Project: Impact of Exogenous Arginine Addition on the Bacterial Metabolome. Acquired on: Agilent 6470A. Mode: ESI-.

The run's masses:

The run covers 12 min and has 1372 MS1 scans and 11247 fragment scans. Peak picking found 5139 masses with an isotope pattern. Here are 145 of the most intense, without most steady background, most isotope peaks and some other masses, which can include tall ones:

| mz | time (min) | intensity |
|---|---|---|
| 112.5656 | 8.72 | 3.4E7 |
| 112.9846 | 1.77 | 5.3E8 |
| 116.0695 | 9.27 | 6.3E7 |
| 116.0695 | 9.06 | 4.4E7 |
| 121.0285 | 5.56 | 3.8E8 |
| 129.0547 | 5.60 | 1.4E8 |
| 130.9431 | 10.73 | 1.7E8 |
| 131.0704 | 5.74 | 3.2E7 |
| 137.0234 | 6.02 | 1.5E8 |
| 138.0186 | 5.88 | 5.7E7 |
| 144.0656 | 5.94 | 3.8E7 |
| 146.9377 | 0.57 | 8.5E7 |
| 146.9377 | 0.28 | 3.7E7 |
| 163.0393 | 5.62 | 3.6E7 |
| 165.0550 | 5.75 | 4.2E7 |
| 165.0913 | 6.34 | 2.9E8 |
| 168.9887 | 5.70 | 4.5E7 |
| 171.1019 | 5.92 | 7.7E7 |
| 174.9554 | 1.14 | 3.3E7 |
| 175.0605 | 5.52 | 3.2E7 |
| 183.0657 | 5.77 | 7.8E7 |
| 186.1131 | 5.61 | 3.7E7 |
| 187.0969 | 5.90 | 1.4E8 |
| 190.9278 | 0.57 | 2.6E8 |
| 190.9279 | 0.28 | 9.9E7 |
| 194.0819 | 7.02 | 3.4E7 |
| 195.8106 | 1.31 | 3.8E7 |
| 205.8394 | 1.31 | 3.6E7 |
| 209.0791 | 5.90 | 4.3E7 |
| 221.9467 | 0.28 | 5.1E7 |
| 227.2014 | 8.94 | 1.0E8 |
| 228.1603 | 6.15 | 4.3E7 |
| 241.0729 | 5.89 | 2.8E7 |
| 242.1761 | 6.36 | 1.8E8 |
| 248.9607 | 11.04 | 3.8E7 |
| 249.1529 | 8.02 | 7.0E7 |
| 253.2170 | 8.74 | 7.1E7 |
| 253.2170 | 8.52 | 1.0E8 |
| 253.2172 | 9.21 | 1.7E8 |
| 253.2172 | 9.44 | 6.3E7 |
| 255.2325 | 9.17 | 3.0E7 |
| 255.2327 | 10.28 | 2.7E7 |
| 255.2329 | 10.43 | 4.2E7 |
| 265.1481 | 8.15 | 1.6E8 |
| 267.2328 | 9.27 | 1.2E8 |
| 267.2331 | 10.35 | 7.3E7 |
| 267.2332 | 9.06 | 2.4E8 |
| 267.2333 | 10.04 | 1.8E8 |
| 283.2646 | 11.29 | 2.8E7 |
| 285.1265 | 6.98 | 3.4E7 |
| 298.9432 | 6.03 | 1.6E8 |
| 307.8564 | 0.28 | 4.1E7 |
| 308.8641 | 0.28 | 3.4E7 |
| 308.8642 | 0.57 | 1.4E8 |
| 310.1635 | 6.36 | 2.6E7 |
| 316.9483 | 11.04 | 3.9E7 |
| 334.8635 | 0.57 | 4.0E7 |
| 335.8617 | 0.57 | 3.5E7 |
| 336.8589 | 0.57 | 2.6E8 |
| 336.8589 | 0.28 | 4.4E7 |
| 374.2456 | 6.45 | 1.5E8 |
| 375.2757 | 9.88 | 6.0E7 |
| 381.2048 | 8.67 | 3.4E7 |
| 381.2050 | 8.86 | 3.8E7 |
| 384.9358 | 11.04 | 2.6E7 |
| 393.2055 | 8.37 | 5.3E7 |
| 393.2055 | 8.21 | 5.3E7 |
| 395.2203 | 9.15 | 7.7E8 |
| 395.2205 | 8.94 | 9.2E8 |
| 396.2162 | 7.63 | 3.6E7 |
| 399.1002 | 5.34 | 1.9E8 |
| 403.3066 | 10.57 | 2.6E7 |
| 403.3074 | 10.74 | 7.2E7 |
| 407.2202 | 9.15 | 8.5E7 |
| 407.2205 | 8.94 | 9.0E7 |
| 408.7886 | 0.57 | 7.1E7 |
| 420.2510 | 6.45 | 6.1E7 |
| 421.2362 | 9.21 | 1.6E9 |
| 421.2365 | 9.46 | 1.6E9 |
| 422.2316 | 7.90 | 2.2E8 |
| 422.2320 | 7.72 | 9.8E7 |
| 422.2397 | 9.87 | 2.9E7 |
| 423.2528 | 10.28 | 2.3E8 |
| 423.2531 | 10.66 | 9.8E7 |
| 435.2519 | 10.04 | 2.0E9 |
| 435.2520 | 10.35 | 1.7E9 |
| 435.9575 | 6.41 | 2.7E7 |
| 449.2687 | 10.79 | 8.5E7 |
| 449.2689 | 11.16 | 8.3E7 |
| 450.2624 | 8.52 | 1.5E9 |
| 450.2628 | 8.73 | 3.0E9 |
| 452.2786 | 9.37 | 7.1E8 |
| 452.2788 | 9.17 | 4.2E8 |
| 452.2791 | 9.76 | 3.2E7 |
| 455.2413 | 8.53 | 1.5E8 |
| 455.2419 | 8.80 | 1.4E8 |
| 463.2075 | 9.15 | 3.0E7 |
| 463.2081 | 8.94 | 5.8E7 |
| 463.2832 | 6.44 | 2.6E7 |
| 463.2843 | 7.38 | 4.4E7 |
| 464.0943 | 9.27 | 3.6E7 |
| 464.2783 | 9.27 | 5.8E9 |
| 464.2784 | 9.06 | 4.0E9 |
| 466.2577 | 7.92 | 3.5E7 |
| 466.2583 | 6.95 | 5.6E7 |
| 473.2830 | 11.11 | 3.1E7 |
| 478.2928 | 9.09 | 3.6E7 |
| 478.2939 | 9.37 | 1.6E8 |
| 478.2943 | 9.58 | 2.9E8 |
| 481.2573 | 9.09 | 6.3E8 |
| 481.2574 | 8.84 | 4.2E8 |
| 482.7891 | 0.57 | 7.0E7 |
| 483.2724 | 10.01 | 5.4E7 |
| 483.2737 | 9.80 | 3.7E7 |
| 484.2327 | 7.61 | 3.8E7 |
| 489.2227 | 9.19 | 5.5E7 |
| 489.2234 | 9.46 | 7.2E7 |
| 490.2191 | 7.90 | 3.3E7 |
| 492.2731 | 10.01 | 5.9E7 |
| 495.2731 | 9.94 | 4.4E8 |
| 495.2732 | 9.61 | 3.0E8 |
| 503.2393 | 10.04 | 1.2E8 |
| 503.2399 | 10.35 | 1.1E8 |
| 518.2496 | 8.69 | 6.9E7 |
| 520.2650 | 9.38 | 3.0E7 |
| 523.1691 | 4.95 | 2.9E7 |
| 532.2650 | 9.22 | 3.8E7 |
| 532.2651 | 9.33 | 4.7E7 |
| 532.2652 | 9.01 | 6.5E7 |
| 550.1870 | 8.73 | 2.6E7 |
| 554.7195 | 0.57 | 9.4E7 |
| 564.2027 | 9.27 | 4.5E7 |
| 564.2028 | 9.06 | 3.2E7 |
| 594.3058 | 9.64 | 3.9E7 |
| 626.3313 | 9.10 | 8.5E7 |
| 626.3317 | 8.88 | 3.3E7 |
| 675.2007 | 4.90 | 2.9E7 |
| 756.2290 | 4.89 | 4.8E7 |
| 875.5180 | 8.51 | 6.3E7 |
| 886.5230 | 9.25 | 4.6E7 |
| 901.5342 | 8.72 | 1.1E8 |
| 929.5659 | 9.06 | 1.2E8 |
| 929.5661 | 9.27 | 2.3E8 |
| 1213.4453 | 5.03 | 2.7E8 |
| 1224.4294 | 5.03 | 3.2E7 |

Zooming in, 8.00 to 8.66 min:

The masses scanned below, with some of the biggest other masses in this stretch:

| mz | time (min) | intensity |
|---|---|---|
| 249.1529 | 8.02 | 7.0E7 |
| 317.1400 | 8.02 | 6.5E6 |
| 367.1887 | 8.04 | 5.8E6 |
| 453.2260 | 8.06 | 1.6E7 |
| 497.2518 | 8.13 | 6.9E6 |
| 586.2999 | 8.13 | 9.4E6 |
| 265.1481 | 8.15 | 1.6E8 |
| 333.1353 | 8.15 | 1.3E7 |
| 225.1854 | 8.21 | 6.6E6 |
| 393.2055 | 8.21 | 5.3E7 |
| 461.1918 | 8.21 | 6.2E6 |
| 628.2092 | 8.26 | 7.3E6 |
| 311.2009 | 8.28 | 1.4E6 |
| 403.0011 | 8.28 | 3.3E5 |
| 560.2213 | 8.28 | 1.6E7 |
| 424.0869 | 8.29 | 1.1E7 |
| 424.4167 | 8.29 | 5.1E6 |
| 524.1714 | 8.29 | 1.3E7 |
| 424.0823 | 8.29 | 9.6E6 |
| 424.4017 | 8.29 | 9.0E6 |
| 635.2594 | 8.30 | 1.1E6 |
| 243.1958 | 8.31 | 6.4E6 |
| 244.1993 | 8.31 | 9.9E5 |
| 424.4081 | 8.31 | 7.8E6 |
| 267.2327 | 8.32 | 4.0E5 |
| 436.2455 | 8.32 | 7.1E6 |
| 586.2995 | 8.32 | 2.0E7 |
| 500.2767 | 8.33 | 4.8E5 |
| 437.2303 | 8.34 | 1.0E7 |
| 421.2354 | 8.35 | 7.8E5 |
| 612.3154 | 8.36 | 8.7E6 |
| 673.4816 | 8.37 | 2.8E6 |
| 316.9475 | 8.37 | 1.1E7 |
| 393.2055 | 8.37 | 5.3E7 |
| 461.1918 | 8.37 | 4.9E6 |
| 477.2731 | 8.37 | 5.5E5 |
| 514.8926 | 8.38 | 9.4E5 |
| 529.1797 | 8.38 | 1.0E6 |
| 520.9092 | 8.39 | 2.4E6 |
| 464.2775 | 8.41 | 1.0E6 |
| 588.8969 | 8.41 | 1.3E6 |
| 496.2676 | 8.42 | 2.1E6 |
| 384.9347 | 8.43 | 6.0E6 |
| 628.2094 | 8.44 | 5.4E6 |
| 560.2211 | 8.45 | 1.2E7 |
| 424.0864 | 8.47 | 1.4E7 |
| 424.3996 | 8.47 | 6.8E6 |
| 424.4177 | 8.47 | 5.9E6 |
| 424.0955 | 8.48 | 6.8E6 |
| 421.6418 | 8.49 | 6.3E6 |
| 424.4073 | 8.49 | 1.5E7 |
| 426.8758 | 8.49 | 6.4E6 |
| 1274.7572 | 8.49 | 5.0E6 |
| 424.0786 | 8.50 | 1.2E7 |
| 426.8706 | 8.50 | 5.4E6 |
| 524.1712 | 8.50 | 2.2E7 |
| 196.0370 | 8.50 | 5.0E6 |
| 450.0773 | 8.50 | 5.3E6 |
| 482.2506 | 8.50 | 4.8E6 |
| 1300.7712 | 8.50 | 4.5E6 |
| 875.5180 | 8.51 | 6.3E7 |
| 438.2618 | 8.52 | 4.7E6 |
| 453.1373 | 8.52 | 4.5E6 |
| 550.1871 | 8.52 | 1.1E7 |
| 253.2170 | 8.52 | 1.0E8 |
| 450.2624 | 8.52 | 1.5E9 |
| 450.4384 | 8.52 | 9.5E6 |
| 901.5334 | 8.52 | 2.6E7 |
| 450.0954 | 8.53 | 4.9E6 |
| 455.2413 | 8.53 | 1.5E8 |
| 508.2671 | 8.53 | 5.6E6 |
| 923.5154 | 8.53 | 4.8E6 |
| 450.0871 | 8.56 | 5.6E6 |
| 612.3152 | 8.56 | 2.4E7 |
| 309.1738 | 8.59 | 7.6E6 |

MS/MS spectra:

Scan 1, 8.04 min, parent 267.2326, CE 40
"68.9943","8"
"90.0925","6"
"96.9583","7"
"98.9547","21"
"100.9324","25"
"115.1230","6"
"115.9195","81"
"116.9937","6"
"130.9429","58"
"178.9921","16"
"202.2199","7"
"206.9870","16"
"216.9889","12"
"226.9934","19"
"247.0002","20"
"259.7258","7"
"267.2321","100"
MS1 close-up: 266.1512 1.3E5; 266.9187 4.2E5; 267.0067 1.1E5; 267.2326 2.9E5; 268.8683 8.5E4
The ion is C17H31O2-. May be an in-source fragment. Much of the strong signal is not assigned to this ion. The spectrum may be mixed.

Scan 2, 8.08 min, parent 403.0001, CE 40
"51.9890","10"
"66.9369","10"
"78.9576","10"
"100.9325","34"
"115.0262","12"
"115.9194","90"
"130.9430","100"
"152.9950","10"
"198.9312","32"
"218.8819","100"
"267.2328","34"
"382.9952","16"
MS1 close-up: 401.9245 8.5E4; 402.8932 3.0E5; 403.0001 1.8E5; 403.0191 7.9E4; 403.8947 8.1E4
Likely inorganic or metal-containing ion. The spectrum may be mixed.

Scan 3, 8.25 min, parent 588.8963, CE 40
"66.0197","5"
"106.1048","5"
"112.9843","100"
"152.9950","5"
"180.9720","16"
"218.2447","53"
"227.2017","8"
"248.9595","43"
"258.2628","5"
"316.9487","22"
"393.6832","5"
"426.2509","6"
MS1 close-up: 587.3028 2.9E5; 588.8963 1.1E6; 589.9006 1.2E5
Likely inorganic or metal-containing ion.

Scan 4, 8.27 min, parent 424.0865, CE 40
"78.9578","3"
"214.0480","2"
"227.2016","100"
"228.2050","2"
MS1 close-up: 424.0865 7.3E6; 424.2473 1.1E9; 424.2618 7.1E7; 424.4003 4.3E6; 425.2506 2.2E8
Likely multiply charged ion. Another ion of the same compound would help confirm this. The spectrum may be mixed.

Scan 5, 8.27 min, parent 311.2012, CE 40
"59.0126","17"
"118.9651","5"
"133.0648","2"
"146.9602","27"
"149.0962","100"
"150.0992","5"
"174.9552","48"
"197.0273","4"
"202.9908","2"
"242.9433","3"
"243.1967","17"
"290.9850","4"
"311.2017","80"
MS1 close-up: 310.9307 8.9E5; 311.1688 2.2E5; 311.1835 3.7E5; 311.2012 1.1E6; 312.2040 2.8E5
Best ion formula, uncertain: C21H27O2-. The spectrum may be mixed.
Assigned peaks: 59.0126: C2H3O2-; 149.0962: C10H13O- (loss of C11H14O); 311.2017: precursor
Ranked candidates for C21H28O2 [M-H]-: 4-tert-butyl-2-[(5-tert-butyl-2-hydroxyphenyl)methyl]phenol, CC(C)(C)c1ccc(O)c(Cc2cc(C(C)(C)C)ccc2O)c1: 16%; 2-[(3,5-diethyl-2-hydroxyphenyl)methyl]-4,6-diethylphenol, CCc1cc(CC)c(O)c(Cc2cc(CC)cc(CC)c2O)c1: 8%; 2-tert-butyl-6-[(3-tert-butyl-2-hydroxyphenyl)methyl]phenol, CC(C)(C)c1cccc(Cc2cccc(C(C)(C)C)c2O)c1O: 5%; Cc1cc(O)c(C(C)C)cc1Cc1cc(C(C)C)c(O)cc1C: 4%; other: 67%

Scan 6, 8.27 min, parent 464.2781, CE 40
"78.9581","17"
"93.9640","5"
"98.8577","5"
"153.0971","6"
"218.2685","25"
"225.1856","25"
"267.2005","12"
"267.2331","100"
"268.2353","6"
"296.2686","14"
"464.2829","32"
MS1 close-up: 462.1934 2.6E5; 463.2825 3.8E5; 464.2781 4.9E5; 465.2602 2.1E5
The ion is C22H43NO7P-. A better scan would help confirm this.

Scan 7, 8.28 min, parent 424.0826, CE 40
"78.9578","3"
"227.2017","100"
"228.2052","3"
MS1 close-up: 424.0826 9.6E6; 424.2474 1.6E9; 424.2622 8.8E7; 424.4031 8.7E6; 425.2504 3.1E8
Likely multiply charged ion. Another ion of the same compound would help confirm this. The spectrum may be mixed.

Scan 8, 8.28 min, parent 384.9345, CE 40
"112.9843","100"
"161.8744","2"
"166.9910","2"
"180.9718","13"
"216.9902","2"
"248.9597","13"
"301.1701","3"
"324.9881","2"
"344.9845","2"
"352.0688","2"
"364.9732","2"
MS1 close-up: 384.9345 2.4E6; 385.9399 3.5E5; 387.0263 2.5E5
Probably not a sample metabolite as such: salt cluster ion, C6O6F9Na2-.

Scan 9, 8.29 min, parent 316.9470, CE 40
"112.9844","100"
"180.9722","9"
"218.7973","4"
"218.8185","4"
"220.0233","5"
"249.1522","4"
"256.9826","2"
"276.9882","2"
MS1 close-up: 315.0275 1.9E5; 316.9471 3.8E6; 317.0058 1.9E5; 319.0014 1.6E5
Likely inorganic or metal-containing ion.

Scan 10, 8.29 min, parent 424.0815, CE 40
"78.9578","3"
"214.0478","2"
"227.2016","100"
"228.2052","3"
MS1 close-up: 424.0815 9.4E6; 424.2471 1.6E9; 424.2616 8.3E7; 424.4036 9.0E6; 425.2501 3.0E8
Likely multiply charged ion. Another ion of the same compound would help confirm this. The spectrum may be mixed.

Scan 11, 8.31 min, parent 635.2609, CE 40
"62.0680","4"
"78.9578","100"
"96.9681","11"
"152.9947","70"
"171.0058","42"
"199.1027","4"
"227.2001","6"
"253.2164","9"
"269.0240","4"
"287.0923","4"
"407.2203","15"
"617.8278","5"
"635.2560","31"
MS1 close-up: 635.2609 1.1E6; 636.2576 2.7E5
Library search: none. Candidate ion formulas, none certain: C32H44O11P- 0.45.

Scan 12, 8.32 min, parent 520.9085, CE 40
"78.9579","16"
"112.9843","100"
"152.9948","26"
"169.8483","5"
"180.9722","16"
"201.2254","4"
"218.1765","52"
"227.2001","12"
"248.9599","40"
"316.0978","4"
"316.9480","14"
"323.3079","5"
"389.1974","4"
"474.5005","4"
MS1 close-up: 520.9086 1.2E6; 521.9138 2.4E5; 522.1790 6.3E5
Likely inorganic or metal-containing ion.

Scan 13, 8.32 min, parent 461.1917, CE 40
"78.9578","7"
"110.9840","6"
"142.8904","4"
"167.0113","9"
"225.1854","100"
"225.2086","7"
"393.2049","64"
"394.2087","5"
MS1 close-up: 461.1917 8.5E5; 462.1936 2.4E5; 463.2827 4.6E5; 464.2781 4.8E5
C19H35NaO9P-; most likely C18H35O7P as [M-H+HCOONa]-. No structure assigned. Another ion of the same compound would help confirm this.
Assigned peaks: 78.9578: O3P-; 225.1854: C14H25O2-

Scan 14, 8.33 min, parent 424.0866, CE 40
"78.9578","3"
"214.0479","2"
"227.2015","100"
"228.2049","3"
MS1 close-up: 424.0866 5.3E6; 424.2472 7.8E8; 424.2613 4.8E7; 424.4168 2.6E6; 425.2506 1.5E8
Likely multiply charged ion. Another ion of the same compound would help confirm this. The spectrum may be mixed.

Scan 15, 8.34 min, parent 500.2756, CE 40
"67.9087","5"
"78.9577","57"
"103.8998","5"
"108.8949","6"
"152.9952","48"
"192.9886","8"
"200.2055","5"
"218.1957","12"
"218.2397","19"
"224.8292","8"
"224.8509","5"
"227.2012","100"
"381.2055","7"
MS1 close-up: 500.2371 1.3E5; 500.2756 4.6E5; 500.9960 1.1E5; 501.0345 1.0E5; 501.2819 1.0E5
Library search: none. Candidate ion formulas, none certain: C25H43NO7P- 0.52. If right, neutral C25H44NO7P, [M-H]-. Assuming C25H43NO7P-: fragments: 381.2055 C24H29O4-, 227.2012 C14H27O2-, 192.9886 C5H6O6P-, 152.9952 C3H6O5P-, 78.9577 O3P-.

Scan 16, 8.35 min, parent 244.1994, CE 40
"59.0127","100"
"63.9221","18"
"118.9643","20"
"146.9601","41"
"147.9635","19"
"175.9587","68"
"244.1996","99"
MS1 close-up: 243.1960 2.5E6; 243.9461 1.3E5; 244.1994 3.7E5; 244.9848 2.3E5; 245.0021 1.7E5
Best ion formula, uncertain: C14H27O3-. What was isolated is the M+1 isotope of that ion.

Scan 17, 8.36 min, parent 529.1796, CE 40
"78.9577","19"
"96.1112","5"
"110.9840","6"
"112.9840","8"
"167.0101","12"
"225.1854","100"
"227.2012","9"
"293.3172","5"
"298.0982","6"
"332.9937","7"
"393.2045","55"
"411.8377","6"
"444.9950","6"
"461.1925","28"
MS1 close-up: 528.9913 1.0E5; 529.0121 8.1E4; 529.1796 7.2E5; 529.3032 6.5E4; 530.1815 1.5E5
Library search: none. Candidate ion formulas, none certain: C31H30O6P- 0.17.

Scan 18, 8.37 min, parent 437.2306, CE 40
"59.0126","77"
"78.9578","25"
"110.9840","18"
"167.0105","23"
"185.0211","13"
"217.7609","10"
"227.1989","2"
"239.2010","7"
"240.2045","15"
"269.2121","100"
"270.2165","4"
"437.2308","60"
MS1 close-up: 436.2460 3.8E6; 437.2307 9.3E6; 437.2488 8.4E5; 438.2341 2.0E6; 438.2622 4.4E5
Best ion formula, uncertain: C20H38O8P-. Class: Glycerophospholipids.
Assigned peaks: 59.0126: C2H3O2-; 78.9578: O3P-; 110.9840: CH4O4P-; 167.0105: C4H8O5P-; 185.0211: C4H10O6P-; 239.2010: C15H27O2- (loss of C5H11O6P); 269.2121: C16H29O3- (loss of C4H9O5P); 437.2308: precursor

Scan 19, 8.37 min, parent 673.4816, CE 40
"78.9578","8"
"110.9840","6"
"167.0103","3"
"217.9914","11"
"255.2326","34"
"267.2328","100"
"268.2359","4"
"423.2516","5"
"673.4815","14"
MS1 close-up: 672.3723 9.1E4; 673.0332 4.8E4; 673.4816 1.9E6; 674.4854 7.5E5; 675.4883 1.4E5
C37H70O8P-; most likely C37H71O8P as [M-H]-. No structure assigned.
Assigned peaks: 78.9578: O3P-; 110.9840: CH4O4P-; 255.2326: C16H31O2-; 267.2328: C17H31O2-; 423.2516: C20H40O7P-; 673.4815: precursor
Ranked candidates for C37H71O8P [M-H]-: CCCCCCCC=CCCCCCCCC(=O)OC(COC(=O)CCCCCCCCCCCCCCC)COP(=O)(O)OC: 16%; other: 84%

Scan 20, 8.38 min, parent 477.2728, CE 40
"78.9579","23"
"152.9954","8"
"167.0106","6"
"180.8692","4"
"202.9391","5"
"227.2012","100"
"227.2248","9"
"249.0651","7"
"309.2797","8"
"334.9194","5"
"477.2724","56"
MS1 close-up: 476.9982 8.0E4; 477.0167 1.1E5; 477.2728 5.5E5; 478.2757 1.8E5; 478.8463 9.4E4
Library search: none. Candidate ion formulas, none certain: C22H42N2O7P- 0.10.

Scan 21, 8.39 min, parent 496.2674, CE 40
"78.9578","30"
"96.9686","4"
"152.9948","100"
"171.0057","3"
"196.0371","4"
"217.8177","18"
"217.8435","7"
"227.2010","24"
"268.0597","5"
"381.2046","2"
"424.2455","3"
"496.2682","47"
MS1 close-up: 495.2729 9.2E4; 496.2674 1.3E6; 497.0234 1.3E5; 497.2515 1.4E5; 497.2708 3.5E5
The ion is C22H43NO9P-.
Assigned peaks: 78.9578: O3P-; 152.9948: C3H6O5P-; 227.2010: C14H27O2-; 496.2682: precursor

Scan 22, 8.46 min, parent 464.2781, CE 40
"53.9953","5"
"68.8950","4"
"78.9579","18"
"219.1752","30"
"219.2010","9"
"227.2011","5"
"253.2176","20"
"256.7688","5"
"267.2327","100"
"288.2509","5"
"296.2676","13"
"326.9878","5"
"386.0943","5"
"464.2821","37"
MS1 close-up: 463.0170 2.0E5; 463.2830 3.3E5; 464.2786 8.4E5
Tentatively the lipid LPE 17:1 (C22H44NO7P, [M-H]-).
Assigned peaks: 78.9579: O3P-; 219.1752: C15H23O-; 227.2011: C14H27O2-; 267.2327: C17H31O2- (loss of C5H12NO5P); 288.2509: C16H34NO3- (loss of C6H9O4P)

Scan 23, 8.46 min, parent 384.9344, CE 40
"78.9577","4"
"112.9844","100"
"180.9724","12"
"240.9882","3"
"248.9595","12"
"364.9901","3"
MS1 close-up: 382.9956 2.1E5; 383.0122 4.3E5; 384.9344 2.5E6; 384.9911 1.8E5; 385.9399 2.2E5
Probably not a sample metabolite as such: salt cluster ion, C6O6F9Na2-.

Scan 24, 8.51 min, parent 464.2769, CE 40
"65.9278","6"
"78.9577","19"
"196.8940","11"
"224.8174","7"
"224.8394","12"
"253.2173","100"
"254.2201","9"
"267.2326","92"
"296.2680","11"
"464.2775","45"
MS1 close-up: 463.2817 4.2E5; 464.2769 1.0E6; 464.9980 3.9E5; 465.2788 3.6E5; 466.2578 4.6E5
Best ion formula, uncertain: C22H43NO7P-. A better scan would help confirm this.

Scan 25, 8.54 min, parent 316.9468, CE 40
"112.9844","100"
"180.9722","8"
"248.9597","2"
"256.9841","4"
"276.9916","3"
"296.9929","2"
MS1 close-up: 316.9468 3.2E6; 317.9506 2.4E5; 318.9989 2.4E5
Likely inorganic or metal-containing ion.

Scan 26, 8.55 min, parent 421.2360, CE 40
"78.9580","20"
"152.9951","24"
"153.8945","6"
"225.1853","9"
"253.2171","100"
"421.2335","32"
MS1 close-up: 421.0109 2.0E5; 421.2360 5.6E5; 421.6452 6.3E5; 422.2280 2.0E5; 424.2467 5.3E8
Likely the lipid LPA 17:1 (C20H39O7P, [M-H]-). The spectrum may be mixed.
Assigned peaks: 78.9580: O3P-; 152.9951: C3H6O5P-; 225.1853: C14H25O2- (loss of C6H13O5P); 253.2171: C16H29O2- (loss of C4H9O5P); 421.2335: precursor

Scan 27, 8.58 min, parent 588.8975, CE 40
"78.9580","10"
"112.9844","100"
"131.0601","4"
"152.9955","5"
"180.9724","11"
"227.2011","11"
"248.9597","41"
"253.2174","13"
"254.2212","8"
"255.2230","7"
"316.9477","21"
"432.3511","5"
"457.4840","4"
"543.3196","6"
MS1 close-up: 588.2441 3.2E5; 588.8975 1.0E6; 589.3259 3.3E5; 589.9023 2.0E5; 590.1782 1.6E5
Likely inorganic or metal-containing ion.

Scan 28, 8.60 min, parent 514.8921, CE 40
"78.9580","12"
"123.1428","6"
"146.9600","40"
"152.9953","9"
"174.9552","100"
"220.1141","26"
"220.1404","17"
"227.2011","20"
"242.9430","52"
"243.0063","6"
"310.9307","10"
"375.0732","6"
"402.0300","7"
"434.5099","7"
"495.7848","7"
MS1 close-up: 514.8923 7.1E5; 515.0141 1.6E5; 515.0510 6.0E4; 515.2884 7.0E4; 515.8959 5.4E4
Likely inorganic or metal-containing ion.

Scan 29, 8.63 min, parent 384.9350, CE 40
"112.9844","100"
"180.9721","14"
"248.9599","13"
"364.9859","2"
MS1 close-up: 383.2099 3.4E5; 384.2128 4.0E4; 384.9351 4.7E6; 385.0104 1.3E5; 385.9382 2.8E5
Probably not a sample metabolite as such: salt cluster ion, C6O6F9Na2-.

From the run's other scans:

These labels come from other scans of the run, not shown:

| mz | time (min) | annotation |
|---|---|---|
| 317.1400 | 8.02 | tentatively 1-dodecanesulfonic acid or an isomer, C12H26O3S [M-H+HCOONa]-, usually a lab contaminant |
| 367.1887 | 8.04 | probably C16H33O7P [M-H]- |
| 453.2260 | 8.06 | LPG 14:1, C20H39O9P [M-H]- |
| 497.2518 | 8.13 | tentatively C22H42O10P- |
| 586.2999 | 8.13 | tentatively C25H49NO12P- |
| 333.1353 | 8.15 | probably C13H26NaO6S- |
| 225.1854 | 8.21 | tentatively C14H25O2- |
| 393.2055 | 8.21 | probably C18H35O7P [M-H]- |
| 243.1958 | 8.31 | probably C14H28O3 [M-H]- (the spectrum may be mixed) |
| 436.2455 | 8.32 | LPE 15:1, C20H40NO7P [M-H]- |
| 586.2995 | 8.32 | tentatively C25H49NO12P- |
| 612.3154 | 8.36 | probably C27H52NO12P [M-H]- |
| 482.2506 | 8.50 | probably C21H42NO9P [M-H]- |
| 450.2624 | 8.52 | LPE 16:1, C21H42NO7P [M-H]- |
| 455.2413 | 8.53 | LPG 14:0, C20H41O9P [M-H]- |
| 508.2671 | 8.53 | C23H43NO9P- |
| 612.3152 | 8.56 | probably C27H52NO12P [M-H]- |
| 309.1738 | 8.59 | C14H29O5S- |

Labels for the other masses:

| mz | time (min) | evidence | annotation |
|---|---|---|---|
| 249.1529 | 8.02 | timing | probably [M-H]- of the molecule that gives 317.1400 (tentatively 1-dodecanesulfonic acid or an isomer), usually a lab contaminant |
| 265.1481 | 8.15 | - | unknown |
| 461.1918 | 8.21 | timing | probably [M-H+HCOONa]- of the molecule that gives 393.2055 (C18H35O7P) |
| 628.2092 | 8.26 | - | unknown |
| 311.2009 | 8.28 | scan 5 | tentatively C21H27O2- (the spectrum may be mixed) |
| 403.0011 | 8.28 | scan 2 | probably an inorganic or metal-containing ion |
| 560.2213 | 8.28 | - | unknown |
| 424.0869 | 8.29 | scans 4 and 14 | probably a multiply charged ion |
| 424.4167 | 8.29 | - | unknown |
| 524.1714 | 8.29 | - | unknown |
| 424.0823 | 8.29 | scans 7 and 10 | probably a multiply charged ion |
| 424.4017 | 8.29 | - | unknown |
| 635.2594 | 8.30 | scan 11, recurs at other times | unknown (perhaps background, or a peak's tail) |
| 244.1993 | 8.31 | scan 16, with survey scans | probably an isotope peak of 243.1958 |
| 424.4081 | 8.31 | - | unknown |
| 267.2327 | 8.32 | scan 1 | probably C17H31O2- (the spectrum may be mixed) |
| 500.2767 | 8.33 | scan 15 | unknown |
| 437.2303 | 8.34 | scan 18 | tentatively C20H38O8P- |
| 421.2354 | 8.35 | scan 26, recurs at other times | likely LPA 17:1, C20H39O7P [M-H]- (the spectrum may be mixed) (perhaps background, or a peak's tail) |
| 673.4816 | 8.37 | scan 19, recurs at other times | probably C37H71O8P [M-H]- (perhaps background, or a peak's tail) |
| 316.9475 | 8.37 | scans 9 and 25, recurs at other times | probably an inorganic or metal-containing ion (perhaps background, or a peak's tail) |
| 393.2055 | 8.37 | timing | probably [M-H]- of the molecule that gives 461.1918 (C18H35O7P) |
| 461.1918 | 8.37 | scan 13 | probably C18H35O7P [M-H+HCOONa]- |
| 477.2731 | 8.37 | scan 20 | unknown |
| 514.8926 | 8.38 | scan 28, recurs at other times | probably an inorganic or metal-containing ion (perhaps background, or a peak's tail) |
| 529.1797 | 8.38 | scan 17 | unknown |
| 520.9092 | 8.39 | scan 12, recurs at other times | probably an inorganic or metal-containing ion (perhaps background, or a peak's tail) |
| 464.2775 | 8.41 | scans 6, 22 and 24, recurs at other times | tentatively LPE 17:1, C22H44NO7P [M-H]- (perhaps background, or a peak's tail) |
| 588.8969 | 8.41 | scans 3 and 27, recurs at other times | probably an inorganic or metal-containing ion (perhaps background, or a peak's tail) |
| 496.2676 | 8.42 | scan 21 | C22H43NO9P- |
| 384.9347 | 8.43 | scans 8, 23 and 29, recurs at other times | probably a salt cluster ion (perhaps background, or a peak's tail) |
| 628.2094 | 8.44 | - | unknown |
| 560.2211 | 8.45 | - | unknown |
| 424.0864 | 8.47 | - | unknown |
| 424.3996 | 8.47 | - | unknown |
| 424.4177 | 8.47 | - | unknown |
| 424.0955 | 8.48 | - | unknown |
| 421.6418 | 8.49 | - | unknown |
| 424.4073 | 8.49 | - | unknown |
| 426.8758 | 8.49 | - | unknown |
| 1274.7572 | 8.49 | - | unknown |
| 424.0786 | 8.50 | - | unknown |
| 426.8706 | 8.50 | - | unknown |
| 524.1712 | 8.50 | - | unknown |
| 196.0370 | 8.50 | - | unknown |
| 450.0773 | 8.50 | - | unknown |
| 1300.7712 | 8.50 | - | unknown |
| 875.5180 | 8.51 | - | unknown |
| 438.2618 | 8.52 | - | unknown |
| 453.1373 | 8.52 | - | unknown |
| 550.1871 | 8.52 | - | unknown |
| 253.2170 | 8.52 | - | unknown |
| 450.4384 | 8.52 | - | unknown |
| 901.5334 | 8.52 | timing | probably [2M-H]- of the molecule that gives 450.2624 (LPE 16:1) |
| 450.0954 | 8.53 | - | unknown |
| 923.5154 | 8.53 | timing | probably [2M+Na-2H]- of the molecule that gives 450.2624 (LPE 16:1) |
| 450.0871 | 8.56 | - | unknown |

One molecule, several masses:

- At 8.02 min, 2 masses probably come from one molecule, tentatively 1-dodecanesulfonic acid or an isomer (C12H26O3S), usually a lab contaminant: 317.1400 [M-H+HCOONa]- and 249.1529 [M-H]-.
- At 8.21 min, 2 masses probably come from one molecule, C18H35O7P: 393.2055 [M-H]- and 461.1918 [M-H+HCOONa]-.
- At 8.37 min, 2 masses probably come from one molecule, C18H35O7P: 461.1918 [M-H+HCOONa]- and 393.2055 [M-H]-.
- At 8.52 min, 3 masses probably come from one molecule, LPE 16:1 (C21H42NO7P): 450.2624 [M-H]-, 901.5334 [2M-H]- and 923.5154 [2M+Na-2H]-.